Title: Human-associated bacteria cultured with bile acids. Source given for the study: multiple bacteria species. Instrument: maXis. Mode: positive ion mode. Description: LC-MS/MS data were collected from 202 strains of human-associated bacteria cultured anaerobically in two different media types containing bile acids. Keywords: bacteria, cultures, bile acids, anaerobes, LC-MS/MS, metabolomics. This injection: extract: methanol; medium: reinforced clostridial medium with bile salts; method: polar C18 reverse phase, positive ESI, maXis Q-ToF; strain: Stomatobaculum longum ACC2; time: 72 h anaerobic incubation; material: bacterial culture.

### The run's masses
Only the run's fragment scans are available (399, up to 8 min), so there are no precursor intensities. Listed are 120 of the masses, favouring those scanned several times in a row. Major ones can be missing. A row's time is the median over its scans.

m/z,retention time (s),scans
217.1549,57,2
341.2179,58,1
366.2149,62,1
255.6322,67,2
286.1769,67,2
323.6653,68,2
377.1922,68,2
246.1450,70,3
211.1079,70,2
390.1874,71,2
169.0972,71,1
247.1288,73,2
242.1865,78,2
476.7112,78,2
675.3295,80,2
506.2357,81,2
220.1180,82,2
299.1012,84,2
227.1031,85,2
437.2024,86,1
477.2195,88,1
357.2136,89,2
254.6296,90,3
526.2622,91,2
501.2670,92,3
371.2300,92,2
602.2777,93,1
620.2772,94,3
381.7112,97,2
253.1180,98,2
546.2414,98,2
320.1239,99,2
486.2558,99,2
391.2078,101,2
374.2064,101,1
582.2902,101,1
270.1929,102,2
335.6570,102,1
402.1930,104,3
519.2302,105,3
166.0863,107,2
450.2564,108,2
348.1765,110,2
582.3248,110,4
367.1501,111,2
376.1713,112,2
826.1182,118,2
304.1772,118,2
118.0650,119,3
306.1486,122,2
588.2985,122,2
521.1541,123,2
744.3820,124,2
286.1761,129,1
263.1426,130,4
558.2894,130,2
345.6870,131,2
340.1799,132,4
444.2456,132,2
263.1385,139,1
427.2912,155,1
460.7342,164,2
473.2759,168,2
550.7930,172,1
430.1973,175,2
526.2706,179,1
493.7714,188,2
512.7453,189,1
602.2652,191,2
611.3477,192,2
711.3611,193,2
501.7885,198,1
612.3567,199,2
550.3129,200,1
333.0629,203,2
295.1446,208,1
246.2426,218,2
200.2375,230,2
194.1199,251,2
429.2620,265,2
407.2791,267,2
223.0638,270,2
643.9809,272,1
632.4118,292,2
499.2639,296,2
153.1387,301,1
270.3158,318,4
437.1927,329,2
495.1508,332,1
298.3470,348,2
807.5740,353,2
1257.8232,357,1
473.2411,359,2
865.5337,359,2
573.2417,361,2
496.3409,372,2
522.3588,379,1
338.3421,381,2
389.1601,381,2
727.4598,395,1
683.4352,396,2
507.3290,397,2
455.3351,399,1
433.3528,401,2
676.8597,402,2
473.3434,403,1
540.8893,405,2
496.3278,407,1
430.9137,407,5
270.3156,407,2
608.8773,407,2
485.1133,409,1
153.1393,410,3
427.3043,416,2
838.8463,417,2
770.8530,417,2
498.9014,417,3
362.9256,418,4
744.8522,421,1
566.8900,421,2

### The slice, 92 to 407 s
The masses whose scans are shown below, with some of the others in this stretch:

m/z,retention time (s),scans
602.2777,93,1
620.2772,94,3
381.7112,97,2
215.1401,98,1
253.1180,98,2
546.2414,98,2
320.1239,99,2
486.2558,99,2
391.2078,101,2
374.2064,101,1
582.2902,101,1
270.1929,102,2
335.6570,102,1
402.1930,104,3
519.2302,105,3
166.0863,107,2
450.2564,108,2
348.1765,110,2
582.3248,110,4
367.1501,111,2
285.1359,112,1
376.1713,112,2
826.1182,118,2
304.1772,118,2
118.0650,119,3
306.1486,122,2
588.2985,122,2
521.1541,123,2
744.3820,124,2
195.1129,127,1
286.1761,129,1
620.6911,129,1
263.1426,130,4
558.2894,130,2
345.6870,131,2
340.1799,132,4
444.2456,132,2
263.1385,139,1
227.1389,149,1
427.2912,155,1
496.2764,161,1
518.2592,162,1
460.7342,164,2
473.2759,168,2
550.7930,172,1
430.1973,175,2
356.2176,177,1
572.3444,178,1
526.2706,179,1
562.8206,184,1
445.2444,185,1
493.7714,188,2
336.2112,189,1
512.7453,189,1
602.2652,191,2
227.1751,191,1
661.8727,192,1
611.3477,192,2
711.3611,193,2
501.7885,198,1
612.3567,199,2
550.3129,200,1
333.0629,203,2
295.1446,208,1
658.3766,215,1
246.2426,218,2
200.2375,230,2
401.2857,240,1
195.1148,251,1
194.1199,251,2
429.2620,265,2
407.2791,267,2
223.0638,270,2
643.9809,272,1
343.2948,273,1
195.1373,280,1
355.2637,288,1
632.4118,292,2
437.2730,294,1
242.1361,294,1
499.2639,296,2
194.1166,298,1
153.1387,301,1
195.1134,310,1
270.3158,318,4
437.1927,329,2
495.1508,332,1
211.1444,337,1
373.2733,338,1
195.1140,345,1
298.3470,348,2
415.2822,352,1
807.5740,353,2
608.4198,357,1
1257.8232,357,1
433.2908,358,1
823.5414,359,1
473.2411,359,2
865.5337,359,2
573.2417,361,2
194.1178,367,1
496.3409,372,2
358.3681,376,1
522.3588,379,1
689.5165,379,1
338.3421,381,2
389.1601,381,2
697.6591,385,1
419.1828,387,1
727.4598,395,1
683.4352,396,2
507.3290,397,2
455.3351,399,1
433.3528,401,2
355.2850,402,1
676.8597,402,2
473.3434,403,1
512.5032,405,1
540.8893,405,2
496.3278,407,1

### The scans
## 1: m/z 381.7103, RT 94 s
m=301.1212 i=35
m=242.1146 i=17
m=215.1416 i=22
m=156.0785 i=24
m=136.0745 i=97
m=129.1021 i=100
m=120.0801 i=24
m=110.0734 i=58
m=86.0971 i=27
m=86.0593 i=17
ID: Fragments with one fitting formula: 120.0801 C8H10N+, 86.0971 C5H12N+, 86.0593 C4H8NO+. Often a marker: 120.0801 (phenylalanine immonium), 86.0971 (leucine or isoleucine immonium); isomers are possible.

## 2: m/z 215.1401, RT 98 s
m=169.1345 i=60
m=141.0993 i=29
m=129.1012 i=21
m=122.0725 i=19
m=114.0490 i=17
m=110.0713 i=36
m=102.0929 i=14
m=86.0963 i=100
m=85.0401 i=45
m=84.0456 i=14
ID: C10H19N2O3+; most likely C10H18N2O3 as [M+H]+. No structure assigned. A better scan would help confirm this.
Possible structures for C10H18N2O3 [M+H]+ (probability): CC(C)CC1NC(=O)C(C(C)O)NC1=O, p=11%; N6-Crotonyl-lysine, CC=CC(=O)NCCCCC(N)C(=O)O, p=3%; something else, p=86%
Assigned peaks: 169.1345 = C9H17N2O+ loss of CH2O2; 122.0725 = C8H10O+•; 86.0963 = C5H12N+ loss of C5H7NO3; 85.0401 = C3H5N2O+ loss of C7H14O2

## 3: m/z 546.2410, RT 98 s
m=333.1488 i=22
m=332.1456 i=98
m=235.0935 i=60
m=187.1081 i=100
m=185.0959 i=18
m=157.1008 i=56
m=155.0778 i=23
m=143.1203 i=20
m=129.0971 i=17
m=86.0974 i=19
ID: Tentative composition C22H36N5O11+.
Assigned peaks: 332.1456 = C13H22N3O7+; 235.0935 = C8H15N2O6+; 187.1081 = C8H15N2O3+; 185.0959 = C13H13O+; 157.1008 = C12H13+; 86.0974 = C5H12N+

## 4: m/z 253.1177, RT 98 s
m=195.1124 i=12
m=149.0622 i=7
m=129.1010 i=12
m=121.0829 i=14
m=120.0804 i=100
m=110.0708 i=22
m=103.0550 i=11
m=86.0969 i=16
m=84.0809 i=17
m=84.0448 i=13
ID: C12H17N2O4+; most likely C12H16N2O4 as [M+H]+. No structure assigned.
Possible structures for C12H16N2O4 [M+H]+ (probability): H-Phe-Ser-OH, NC(Cc1ccccc1)C(=O)NC(CO)C(=O)O, p=14%; Ser-phe, NC(CO)C(=O)NC(Cc1ccccc1)C(=O)O, p=11%; something else, p=75%
Assigned peaks: 195.1124 = C10H15N2O2+ loss of C2H2O2; 120.0804 = C8H10N+ loss of C4H7NO4; 103.0550 = C8H7+ loss of C4H10N2O4; 86.0969 = C5H12N+ loss of C7H5NO4; 84.0809 = C5H10N+ loss of C7H7NO4; 84.0448 = C4H6NO+ loss of C8H11NO3

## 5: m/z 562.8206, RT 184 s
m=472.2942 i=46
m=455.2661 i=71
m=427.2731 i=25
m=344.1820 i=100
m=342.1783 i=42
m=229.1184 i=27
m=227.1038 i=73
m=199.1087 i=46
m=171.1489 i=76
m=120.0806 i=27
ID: Fragments with one fitting formula: 120.0806 C8H10N+. Often a marker: 120.0806 (phenylalanine immonium); isomers are possible.

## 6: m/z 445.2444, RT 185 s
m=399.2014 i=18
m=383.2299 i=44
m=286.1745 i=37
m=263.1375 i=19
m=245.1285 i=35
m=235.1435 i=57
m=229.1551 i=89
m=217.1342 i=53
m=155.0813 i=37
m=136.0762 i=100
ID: Precursor loses C2H6O to 399.2014. Fragments with one fitting formula: 136.0762 C8H10NO+. Often a marker: 136.0762 (tyrosine immonium); isomers are possible.

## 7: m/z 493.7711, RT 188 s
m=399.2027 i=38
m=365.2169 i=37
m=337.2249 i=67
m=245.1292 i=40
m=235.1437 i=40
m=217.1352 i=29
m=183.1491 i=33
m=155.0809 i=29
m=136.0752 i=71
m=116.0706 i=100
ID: Fragments with one fitting formula: 116.0706 C5H10NO2+.

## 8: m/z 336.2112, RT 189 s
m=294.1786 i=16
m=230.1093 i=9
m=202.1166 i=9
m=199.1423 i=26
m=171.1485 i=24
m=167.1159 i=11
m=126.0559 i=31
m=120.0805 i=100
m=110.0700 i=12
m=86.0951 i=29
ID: Fragments with one fitting formula: 120.0805 C8H10N+. Often a marker: 120.0805 (phenylalanine immonium); isomers are possible.

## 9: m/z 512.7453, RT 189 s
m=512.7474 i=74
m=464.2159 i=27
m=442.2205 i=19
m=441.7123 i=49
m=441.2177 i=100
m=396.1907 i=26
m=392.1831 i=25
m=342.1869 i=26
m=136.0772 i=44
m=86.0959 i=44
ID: Fragments with one fitting formula: 86.0959 C5H12N+. Often a marker: 86.0959 (leucine or isoleucine immonium); isomers are possible.

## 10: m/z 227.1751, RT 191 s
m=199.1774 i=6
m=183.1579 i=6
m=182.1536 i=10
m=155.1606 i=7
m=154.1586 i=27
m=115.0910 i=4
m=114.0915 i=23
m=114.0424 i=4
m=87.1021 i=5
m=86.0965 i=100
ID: C12H23N2O2+; most likely C12H22N2O2 as [M+H]+. No structure assigned. Class: Carboxylic acids and derivatives. A better scan would help confirm this.
Possible structures for C12H22N2O2 [M+H]+ (probability): Cyclo(L-leucyl-leucyl), CC(C)CC1NC(=O)C(CC(C)C)NC1=O, p=30%; Cyclo-(Leu-Ile), CCC(C)C1N=C(O)C(CC(C)C)N=C1O, p=9%; cyclo(L-isoleucyl-isoleucyl), CCC(C)C1NC(=O)C(C(C)CC)NC1=O, p=5%; something else, p=56%
Assigned peaks: 182.1536 = C11H20NO+ loss of CH3NO; 154.1586 = C10H20N+ loss of C2H3NO2; 114.0915 = C6H12NO+ loss of C6H11NO; 86.0965 = C5H12N+ loss of C7H11NO2

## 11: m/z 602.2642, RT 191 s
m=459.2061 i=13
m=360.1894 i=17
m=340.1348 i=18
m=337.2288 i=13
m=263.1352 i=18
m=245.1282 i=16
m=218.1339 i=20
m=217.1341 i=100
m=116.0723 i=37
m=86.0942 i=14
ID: C29H40N5O7S+; most likely C29H39N5O7S as [M+H]+. No structure assigned. A better scan would help confirm this.
Possible structures for C29H39N5O7S [M+H]+ (probability): CSCCC(NC(=O)C1CCC(=O)N1)C(=O)N1CCCC1C(=O)NC(Cc1ccccc1)C(=O)N1CCCC1C(=O)O (in silico), p=20%; something else, p=80%
Assigned peaks: 459.2061 = C23H31N4O4S+ loss of C6H9NO3; 263.1352 = C9H19N4O5+; 245.1282 = C14H17N2O2+; 217.1341 = C13H17N2O+

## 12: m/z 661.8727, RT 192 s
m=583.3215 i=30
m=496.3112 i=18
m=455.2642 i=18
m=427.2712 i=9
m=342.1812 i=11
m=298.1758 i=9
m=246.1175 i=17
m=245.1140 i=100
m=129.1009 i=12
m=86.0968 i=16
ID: Fragments with one fitting formula: 86.0968 C5H12N+. Often a marker: 86.0968 (leucine or isoleucine immonium); isomers are possible.

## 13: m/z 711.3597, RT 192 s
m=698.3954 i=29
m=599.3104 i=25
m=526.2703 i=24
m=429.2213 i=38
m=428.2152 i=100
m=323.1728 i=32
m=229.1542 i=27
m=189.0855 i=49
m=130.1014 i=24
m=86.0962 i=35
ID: Fragments with one fitting formula: 86.0962 C5H12N+. Often a marker: 86.0962 (leucine or isoleucine immonium); isomers are possible.

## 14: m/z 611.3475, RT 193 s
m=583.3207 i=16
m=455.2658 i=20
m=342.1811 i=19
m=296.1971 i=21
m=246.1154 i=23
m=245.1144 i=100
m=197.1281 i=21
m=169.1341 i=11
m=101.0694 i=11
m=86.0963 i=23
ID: Fragments with one fitting formula: 169.1341 C9H17N2O+, 86.0963 C5H12N+. Often a marker: 86.0963 (leucine or isoleucine immonium); isomers are possible.

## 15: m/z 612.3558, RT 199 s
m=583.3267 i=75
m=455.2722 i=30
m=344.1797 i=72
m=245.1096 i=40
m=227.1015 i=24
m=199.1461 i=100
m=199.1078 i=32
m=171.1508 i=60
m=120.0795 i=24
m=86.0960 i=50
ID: Fragments with one fitting formula: 86.0960 C5H12N+. Often a marker: 86.0960 (leucine or isoleucine immonium); isomers are possible.

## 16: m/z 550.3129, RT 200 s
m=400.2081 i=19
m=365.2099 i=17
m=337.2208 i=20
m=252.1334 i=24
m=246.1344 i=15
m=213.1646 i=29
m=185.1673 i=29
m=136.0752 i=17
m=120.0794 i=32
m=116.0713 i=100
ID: Fragments with one fitting formula: 116.0713 C5H10NO2+.

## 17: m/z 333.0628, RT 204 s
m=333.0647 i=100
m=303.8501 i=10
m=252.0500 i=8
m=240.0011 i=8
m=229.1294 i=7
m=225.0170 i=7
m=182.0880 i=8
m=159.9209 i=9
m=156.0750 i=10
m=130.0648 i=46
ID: [M+Na]+ of C12H14N4O4S; a weak lead is Sulfadimethoxine, COc1cc(NS(=O)(=O)c2ccc(N)cc2)nc(OC)n1 or something close to it. Another ion of the same compound would help confirm this.
Assigned peaks: 333.0647 = precursor; 182.0880 = C9H14N2S+•; 130.0648 = C9H8N+

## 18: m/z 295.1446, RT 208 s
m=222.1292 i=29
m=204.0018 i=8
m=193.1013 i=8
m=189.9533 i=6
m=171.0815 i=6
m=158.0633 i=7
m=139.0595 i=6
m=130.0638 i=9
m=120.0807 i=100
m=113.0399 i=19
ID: Tentative composition C18H19N2O2+.
Assigned peaks: 193.1013 = C15H13+ loss of C3H6N2O2; 120.0807 = C8H10N+ loss of C10H9NO2

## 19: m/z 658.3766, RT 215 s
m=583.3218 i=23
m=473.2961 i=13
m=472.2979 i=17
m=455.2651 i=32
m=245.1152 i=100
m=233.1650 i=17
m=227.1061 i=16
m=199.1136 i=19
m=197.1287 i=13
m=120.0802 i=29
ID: Fragments with one fitting formula: 120.0802 C8H10N+. Often a marker: 120.0802 (phenylalanine immonium); isomers are possible.

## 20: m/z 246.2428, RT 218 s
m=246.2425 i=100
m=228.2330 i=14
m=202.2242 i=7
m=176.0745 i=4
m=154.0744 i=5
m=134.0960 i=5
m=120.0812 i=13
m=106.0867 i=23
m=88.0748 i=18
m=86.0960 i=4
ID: The ion is C14H32NO2+.

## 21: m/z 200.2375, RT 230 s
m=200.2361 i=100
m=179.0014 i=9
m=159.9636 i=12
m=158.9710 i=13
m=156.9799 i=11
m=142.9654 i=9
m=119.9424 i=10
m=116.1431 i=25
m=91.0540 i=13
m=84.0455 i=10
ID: Tentative composition C13H30N+.

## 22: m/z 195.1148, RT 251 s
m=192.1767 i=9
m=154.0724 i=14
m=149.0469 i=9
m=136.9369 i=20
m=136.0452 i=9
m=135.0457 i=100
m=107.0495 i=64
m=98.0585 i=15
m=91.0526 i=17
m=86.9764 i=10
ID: Fragments with one fitting formula: 107.0495 C7H7O+.

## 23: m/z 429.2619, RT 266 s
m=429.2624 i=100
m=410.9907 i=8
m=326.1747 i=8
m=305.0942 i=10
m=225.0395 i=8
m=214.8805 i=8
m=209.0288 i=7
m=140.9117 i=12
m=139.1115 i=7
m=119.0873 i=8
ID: Tentative composition C24H38NaO5+. A better scan would help confirm this.

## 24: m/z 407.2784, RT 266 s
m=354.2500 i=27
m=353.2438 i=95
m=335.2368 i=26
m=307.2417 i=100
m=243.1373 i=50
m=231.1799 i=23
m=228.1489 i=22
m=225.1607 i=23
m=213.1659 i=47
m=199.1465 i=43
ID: The ion is C24H39O5+.

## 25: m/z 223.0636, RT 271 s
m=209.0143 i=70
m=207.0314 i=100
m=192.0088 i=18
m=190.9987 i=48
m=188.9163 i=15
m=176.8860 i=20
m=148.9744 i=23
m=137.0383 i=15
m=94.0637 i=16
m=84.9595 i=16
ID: Tentative composition C9H19S3+. A better scan would help confirm this. Much of the strong signal is not assigned to this ion.

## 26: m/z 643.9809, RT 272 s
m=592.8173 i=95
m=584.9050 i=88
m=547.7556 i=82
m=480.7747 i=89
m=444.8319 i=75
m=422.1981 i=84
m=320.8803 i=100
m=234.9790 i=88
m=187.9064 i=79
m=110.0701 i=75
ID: Likely inorganic or metal-containing ion.

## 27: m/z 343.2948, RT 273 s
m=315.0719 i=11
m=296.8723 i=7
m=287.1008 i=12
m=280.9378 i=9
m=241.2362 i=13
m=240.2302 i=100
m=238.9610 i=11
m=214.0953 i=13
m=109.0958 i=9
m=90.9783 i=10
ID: The ion is C19H39N2O3+.

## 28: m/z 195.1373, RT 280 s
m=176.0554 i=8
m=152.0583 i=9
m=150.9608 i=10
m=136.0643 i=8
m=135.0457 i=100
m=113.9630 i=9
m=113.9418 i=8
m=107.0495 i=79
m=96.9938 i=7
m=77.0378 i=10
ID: Tentative composition C12H19O2+. A better scan would help confirm this.

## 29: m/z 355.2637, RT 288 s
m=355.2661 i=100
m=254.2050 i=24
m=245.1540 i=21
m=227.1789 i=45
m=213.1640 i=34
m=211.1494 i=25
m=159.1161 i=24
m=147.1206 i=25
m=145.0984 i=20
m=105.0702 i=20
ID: Fragments with one fitting formula: 159.1161 C12H15+, 105.0702 C8H9+.

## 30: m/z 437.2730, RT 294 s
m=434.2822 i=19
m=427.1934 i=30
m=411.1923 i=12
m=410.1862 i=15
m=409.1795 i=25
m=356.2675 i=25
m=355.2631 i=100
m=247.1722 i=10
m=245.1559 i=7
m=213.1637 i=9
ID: Tentative composition C25H41O4S+. A better scan would help confirm this.

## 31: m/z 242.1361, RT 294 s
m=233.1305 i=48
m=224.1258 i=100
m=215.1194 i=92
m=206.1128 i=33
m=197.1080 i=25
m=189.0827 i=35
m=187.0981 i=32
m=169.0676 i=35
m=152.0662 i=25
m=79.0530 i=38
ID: Precursor loses H2O to 224.1258.

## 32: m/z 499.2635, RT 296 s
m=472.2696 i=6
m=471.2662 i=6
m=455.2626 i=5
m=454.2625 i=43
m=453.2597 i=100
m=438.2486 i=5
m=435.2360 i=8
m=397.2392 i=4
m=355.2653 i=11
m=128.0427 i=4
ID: Tentative composition C27H40NaO7+. A better scan would help confirm this.
Assigned peaks: 453.2597 = C26H38NaO5+ loss of CH2O2; 355.2653 = C24H35O2+ loss of C3H5NaO5

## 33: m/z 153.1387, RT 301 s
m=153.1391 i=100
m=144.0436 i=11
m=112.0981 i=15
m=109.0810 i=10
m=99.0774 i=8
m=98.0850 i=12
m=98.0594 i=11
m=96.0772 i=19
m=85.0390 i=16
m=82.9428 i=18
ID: Tentative composition C9H17N2+.

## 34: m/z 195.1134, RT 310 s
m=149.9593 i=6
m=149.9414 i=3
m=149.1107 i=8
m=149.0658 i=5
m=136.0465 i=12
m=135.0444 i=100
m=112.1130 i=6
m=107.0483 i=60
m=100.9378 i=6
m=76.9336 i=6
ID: The ion is C10H15N2O2+. A better scan would help confirm this.
Possible structures for C10H14N2O2 [M+H]+ (probability): 2-aminoethyl 4-(aminomethyl)benzoate, NCCOC(=O)c1ccc(CN)cc1, p=5%; N-(2-aminoethyl)-2-(4-hydroxyphenyl)acetamide, NCCNC(=O)Cc1ccc(O)cc1, p=3%; 4-[(2-aminoethylamino)methyl]benzoic acid, NCCNCc1ccc(C(=O)O)cc1, p=3%; something else, p=89%
Assigned peaks: 135.0444 = C8H7O2+ loss of C2H8N2; 112.1130 = C7H14N+ loss of C3HNO2; 107.0483 = C7H7O+ loss of C3H8N2O

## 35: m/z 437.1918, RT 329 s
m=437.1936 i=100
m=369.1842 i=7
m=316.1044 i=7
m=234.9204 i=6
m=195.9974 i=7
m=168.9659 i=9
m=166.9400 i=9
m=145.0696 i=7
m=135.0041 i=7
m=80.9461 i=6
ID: Tentative composition C24H30NaO6+. A better scan would help confirm this.

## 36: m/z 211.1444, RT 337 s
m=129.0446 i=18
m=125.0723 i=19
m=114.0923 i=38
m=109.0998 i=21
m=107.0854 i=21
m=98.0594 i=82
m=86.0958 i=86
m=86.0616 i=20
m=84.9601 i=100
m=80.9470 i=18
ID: Tentative composition C11H19N2O2+.

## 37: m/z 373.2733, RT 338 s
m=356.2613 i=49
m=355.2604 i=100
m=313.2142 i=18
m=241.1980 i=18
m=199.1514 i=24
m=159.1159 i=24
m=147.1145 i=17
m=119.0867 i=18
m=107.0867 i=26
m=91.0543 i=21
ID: The ion is C24H37O3+.

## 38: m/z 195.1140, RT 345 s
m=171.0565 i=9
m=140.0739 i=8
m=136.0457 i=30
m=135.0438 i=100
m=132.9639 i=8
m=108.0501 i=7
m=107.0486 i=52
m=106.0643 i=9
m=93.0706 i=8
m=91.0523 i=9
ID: Tentative composition C10H15N2O2+. A better scan would help confirm this.
Possible structures for C10H14N2O2 [M+H]+ (probability): 4-[(2-aminoethylamino)methyl]benzoic acid, NCCNCc1ccc(C(=O)O)cc1, p=7%; 2-aminoethyl 4-(aminomethyl)benzoate, NCCOC(=O)c1ccc(CN)cc1, p=3%; something else, p=90%
Assigned peaks: 135.0438 = C8H7O2+ loss of C2H8N2; 107.0486 = C7H7O+ loss of C3H8N2O; 106.0643 = C7H8N+ loss of C3H7NO2; 93.0706 = C7H9+ loss of C3H6N2O2

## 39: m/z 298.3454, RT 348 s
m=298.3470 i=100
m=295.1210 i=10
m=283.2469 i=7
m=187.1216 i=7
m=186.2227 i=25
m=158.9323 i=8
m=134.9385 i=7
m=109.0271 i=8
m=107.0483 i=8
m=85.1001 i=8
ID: The ion is C20H44N+. A better scan would help confirm this.

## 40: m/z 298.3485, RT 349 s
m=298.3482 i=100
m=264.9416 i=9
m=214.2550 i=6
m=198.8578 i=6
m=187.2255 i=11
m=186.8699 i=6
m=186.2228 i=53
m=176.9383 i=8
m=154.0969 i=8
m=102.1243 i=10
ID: The ion is C20H44N+. A better scan would help confirm this.

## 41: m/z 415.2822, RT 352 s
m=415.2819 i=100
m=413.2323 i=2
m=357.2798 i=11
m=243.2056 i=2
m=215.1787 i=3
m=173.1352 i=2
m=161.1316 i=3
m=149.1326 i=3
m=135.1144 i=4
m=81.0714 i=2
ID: [M+Na]+ of C24H40O4; a weak lead is ChenoDeoxyCholic acid, CC(CCC(=O)O)C1CCC2C3C(O)CC4CC(O)CCC4(C)C3CCC12C or something close to it.
Possible structures for C24H40O4 [M+Na]+ (probability): ChenoDeoxyCholic acid, CC(CCC(=O)O)C1CCC2C3C(O)CC4CC(O)CCC4(C)C3CCC12C, p=7%; Deoxycholic acid, CC(CCC(=O)O)C1CCC2C3CCC4CC(O)CCC4(C)C3CC(O)C12C, p=6%; Hyodeoxycholic acid, CC(CCC(=O)O)C1CCC2C3CC(O)C4CC(O)CCC4(C)C3CCC12C, p=5%; 1beta,3alpha-Dihydroxy-5beta-cholan-24-oic Acid, CC(CCC(=O)O)C1CCC2C3CCC4CC(O)CC(O)C4(C)C3CCC12C, p=4%; something else, p=78%
Assigned peaks: 415.2819 = precursor; 357.2798 = C24H37O2+; 215.1787 = C16H23+; 161.1316 = C12H17+; 149.1326 = C11H17+

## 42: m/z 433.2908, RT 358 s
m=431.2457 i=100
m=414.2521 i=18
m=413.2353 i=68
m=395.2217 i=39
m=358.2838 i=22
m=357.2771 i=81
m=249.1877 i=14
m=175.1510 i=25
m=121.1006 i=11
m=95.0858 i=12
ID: Tentative composition C24H42NaO5+. Another ion of the same compound would help confirm this. Much of the strong signal is not assigned to this ion.

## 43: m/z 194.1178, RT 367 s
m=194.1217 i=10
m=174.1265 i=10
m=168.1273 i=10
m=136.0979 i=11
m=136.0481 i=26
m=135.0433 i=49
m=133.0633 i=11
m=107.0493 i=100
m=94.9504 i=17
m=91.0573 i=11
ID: The ion is C11H16NO2+. A better scan would help confirm this.
Possible structures (probability): (4-carboxyphenyl)methyl-trimethylazanium, C[N+](C)(C)Cc1ccc(C(=O)O)cc1 as [M]+, p=13%; 2-phenyl-2-(trimethylazaniumyl)acetate, C[N+](C)(C)C(C(=O)[O-])c1ccccc1 as [M+H]+, p=3%; C[N+](C)(C)CC(=O)c1ccc(O)cc1 as [M]+ (in silico), p=3%; something else, p=81%
Assigned peaks: 135.0433 = C8H7O2+ loss of C3H9N; 107.0493 = C7H7O+ loss of C4H9NO

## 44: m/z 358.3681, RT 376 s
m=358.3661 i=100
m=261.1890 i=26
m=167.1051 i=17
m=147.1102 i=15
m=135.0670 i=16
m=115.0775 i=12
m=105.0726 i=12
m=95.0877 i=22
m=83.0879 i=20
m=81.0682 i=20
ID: Tentative composition C22H48NO2+. Much of the strong signal is not assigned to this ion.

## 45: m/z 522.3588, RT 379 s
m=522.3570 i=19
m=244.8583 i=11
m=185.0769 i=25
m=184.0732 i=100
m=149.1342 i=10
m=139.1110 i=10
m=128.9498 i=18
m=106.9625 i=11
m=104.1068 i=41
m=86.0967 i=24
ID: The ion is C26H53NO7P+. A better scan would help confirm this.
Assigned peaks: 522.3570 = precursor; 184.0732 = C5H15NO4P+; 139.1110 = C9H15O+; 104.1068 = C5H14NO+; 86.0967 = C5H12N+

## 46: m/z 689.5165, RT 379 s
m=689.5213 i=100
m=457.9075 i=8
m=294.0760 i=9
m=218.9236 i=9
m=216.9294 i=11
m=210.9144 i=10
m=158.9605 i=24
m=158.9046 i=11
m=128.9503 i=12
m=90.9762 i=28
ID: Likely inorganic or metal-containing ion.

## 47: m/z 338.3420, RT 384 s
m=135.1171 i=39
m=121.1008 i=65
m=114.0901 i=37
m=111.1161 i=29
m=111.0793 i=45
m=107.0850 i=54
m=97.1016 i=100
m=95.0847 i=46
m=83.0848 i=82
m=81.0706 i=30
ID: C22H44NO+; most likely C22H43NO as [M+H]+. No structure assigned.
Assigned peaks: 135.1171 = C10H15+; 121.1008 = C9H13+; 111.1161 = C8H15+; 107.0850 = C8H11+; 97.1016 = C7H13+; 95.0847 = C7H11+; 83.0848 = C6H11+; 81.0706 = C6H9+

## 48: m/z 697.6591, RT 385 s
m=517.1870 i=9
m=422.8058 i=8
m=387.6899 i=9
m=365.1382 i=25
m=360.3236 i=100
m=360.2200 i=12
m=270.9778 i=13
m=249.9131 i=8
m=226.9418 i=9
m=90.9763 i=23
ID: Comes out with scan 47, and together they fit one molecule, C22H43NO, as [M+H]+ there and [2M+Na]+ here. The ion is then C44H86N2NaO2+.
Assigned peaks: 360.3236 = C22H43NNaO+

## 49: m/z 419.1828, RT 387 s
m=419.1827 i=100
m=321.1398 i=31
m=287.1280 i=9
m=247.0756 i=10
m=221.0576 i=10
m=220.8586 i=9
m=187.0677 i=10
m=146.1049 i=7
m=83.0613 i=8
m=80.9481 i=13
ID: Fragments with one fitting formula: 83.0613 C4H7N2+.

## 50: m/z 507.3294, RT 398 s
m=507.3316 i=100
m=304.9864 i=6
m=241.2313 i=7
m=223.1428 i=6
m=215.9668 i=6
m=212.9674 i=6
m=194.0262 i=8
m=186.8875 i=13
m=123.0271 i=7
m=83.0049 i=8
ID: Tentative composition C29H47O7+. A better scan would help confirm this.

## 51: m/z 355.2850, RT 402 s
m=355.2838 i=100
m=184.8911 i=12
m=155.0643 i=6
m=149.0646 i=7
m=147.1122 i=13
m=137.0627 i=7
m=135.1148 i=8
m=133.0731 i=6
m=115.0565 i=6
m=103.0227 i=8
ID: Tentative composition C21H39O4+. A better scan would help confirm this.

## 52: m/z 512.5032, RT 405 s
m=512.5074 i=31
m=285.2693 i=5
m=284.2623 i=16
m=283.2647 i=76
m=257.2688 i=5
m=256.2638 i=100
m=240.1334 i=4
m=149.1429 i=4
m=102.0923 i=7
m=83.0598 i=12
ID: The ion is C32H66NO3+. A better scan would help confirm this.
Assigned peaks: 512.5074 = precursor; 283.2647 = C18H35O2+; 256.2638 = C16H34NO+

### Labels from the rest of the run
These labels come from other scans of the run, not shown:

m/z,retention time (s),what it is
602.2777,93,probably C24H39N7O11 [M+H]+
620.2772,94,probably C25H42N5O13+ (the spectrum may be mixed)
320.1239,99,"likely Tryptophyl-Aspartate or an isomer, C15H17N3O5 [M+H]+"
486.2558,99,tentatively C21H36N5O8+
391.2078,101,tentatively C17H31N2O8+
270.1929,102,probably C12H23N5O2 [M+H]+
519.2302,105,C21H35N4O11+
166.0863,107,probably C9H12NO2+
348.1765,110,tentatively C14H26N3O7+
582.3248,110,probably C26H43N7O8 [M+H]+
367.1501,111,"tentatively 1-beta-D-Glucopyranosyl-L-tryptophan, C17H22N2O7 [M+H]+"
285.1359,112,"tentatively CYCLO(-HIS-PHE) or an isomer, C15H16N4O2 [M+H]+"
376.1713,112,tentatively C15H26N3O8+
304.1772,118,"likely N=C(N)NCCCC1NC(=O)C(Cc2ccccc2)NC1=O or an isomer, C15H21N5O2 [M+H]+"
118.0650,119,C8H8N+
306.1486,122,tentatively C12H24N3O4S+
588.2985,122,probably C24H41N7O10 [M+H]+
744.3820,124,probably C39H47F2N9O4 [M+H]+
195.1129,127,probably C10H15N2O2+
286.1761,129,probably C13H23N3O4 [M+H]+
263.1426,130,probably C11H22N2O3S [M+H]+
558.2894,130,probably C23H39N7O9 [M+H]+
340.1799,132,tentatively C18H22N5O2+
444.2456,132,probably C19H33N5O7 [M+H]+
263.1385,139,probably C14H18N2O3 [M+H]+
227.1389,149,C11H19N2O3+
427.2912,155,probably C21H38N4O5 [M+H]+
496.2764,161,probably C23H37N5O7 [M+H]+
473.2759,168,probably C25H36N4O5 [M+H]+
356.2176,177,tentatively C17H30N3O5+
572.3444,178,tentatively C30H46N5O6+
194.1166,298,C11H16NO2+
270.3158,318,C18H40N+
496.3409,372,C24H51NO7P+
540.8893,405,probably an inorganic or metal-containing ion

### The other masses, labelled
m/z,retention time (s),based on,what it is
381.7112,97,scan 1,no label
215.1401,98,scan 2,probably C10H18N2O3 [M+H]+
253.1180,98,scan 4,probably C12H16N2O4 [M+H]+
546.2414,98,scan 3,tentatively C22H36N5O11+
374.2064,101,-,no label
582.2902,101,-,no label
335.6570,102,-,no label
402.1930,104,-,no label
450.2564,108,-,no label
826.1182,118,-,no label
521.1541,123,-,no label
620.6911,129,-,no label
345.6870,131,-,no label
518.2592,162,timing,probably [M+Na]+ of the molecule that gives 496.2764 (C23H37N5O7)
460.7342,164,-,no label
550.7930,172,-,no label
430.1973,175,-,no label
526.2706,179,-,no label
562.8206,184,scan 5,no label
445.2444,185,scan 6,no label
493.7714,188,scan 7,no label
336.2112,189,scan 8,no label
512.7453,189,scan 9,no label
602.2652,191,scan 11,probably C29H39N5O7S [M+H]+
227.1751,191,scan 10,probably C12H22N2O2 [M+H]+
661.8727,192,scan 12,no label
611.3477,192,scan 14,no label
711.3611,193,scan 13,no label
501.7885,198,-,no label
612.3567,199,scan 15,no label
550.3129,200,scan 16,no label
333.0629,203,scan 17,"tentatively Sulfadimethoxine or an isomer, C12H14N4O4S [M+Na]+, often an added standard"
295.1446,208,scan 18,tentatively C18H19N2O2+
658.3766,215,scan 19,no label
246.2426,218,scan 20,probably C14H32NO2+
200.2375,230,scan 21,tentatively C13H30N+
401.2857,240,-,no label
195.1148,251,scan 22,no label
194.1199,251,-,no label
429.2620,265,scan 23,tentatively C24H38NaO5+
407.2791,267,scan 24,probably C24H39O5+
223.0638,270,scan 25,tentatively C9H19S3+ (the spectrum may be mixed)
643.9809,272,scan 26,probably an inorganic or metal-containing ion
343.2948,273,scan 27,probably C19H39N2O3+
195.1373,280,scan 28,tentatively C12H19O2+
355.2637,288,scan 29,no label
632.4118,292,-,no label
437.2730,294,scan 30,tentatively C25H41O4S+
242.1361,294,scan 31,no label
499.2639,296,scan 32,tentatively C27H40NaO7+
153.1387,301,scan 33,tentatively C9H17N2+
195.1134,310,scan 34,probably C10H15N2O2+
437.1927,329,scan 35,tentatively C24H30NaO6+
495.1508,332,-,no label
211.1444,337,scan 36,tentatively C11H19N2O2+
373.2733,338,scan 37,probably C24H37O3+
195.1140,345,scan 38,tentatively C10H15N2O2+
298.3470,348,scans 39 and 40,probably C20H44N+
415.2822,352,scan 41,"tentatively ChenoDeoxyCholic acid or an isomer, C24H40O4 [M+Na]+"
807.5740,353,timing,probably [2M+Na]+ of the molecule that gives 415.2822 (tentatively ChenoDeoxyCholic acid or an isomer)
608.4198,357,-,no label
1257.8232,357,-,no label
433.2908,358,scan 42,tentatively C24H42NaO5+ (the spectrum may be mixed)
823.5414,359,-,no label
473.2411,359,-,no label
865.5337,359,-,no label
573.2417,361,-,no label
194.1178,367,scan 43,probably C11H16NO2+
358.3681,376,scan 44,tentatively C22H48NO2+ (the spectrum may be mixed)
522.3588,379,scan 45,probably C26H53NO7P+
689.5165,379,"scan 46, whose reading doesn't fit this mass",no label
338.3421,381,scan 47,probably C22H43NO [M+H]+
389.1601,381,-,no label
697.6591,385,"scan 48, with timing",probably [2M+Na]+ of the molecule that gives 338.3421 (C22H43NO)
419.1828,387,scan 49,no label
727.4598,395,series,"probably an ethoxylated polymer, one of a series 44.026 Da apart in neutral mass"
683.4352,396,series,"probably an ethoxylated polymer, one of a series 44.026 Da apart in neutral mass"
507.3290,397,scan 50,"tentatively C29H47O7+, in a PEG-type series, so probably a contaminant"
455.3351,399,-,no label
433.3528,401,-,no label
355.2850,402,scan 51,tentatively C21H39O4+
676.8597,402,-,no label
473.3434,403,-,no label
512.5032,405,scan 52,probably C32H66NO3+
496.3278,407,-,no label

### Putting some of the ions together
- At 161 s, 2 masses probably come from one molecule, C23H37N5O7: 496.2764 [M+H]+ and 518.2592 [M+Na]+.
- At 352 s, 2 masses probably come from one molecule, tentatively ChenoDeoxyCholic acid or an isomer (C24H40O4): 415.2822 [M+Na]+ and 807.5740 [2M+Na]+.
- At 381 s, 2 masses probably come from one molecule, C22H43NO: 338.3421 [M+H]+ and 697.6591 [2M+Na]+.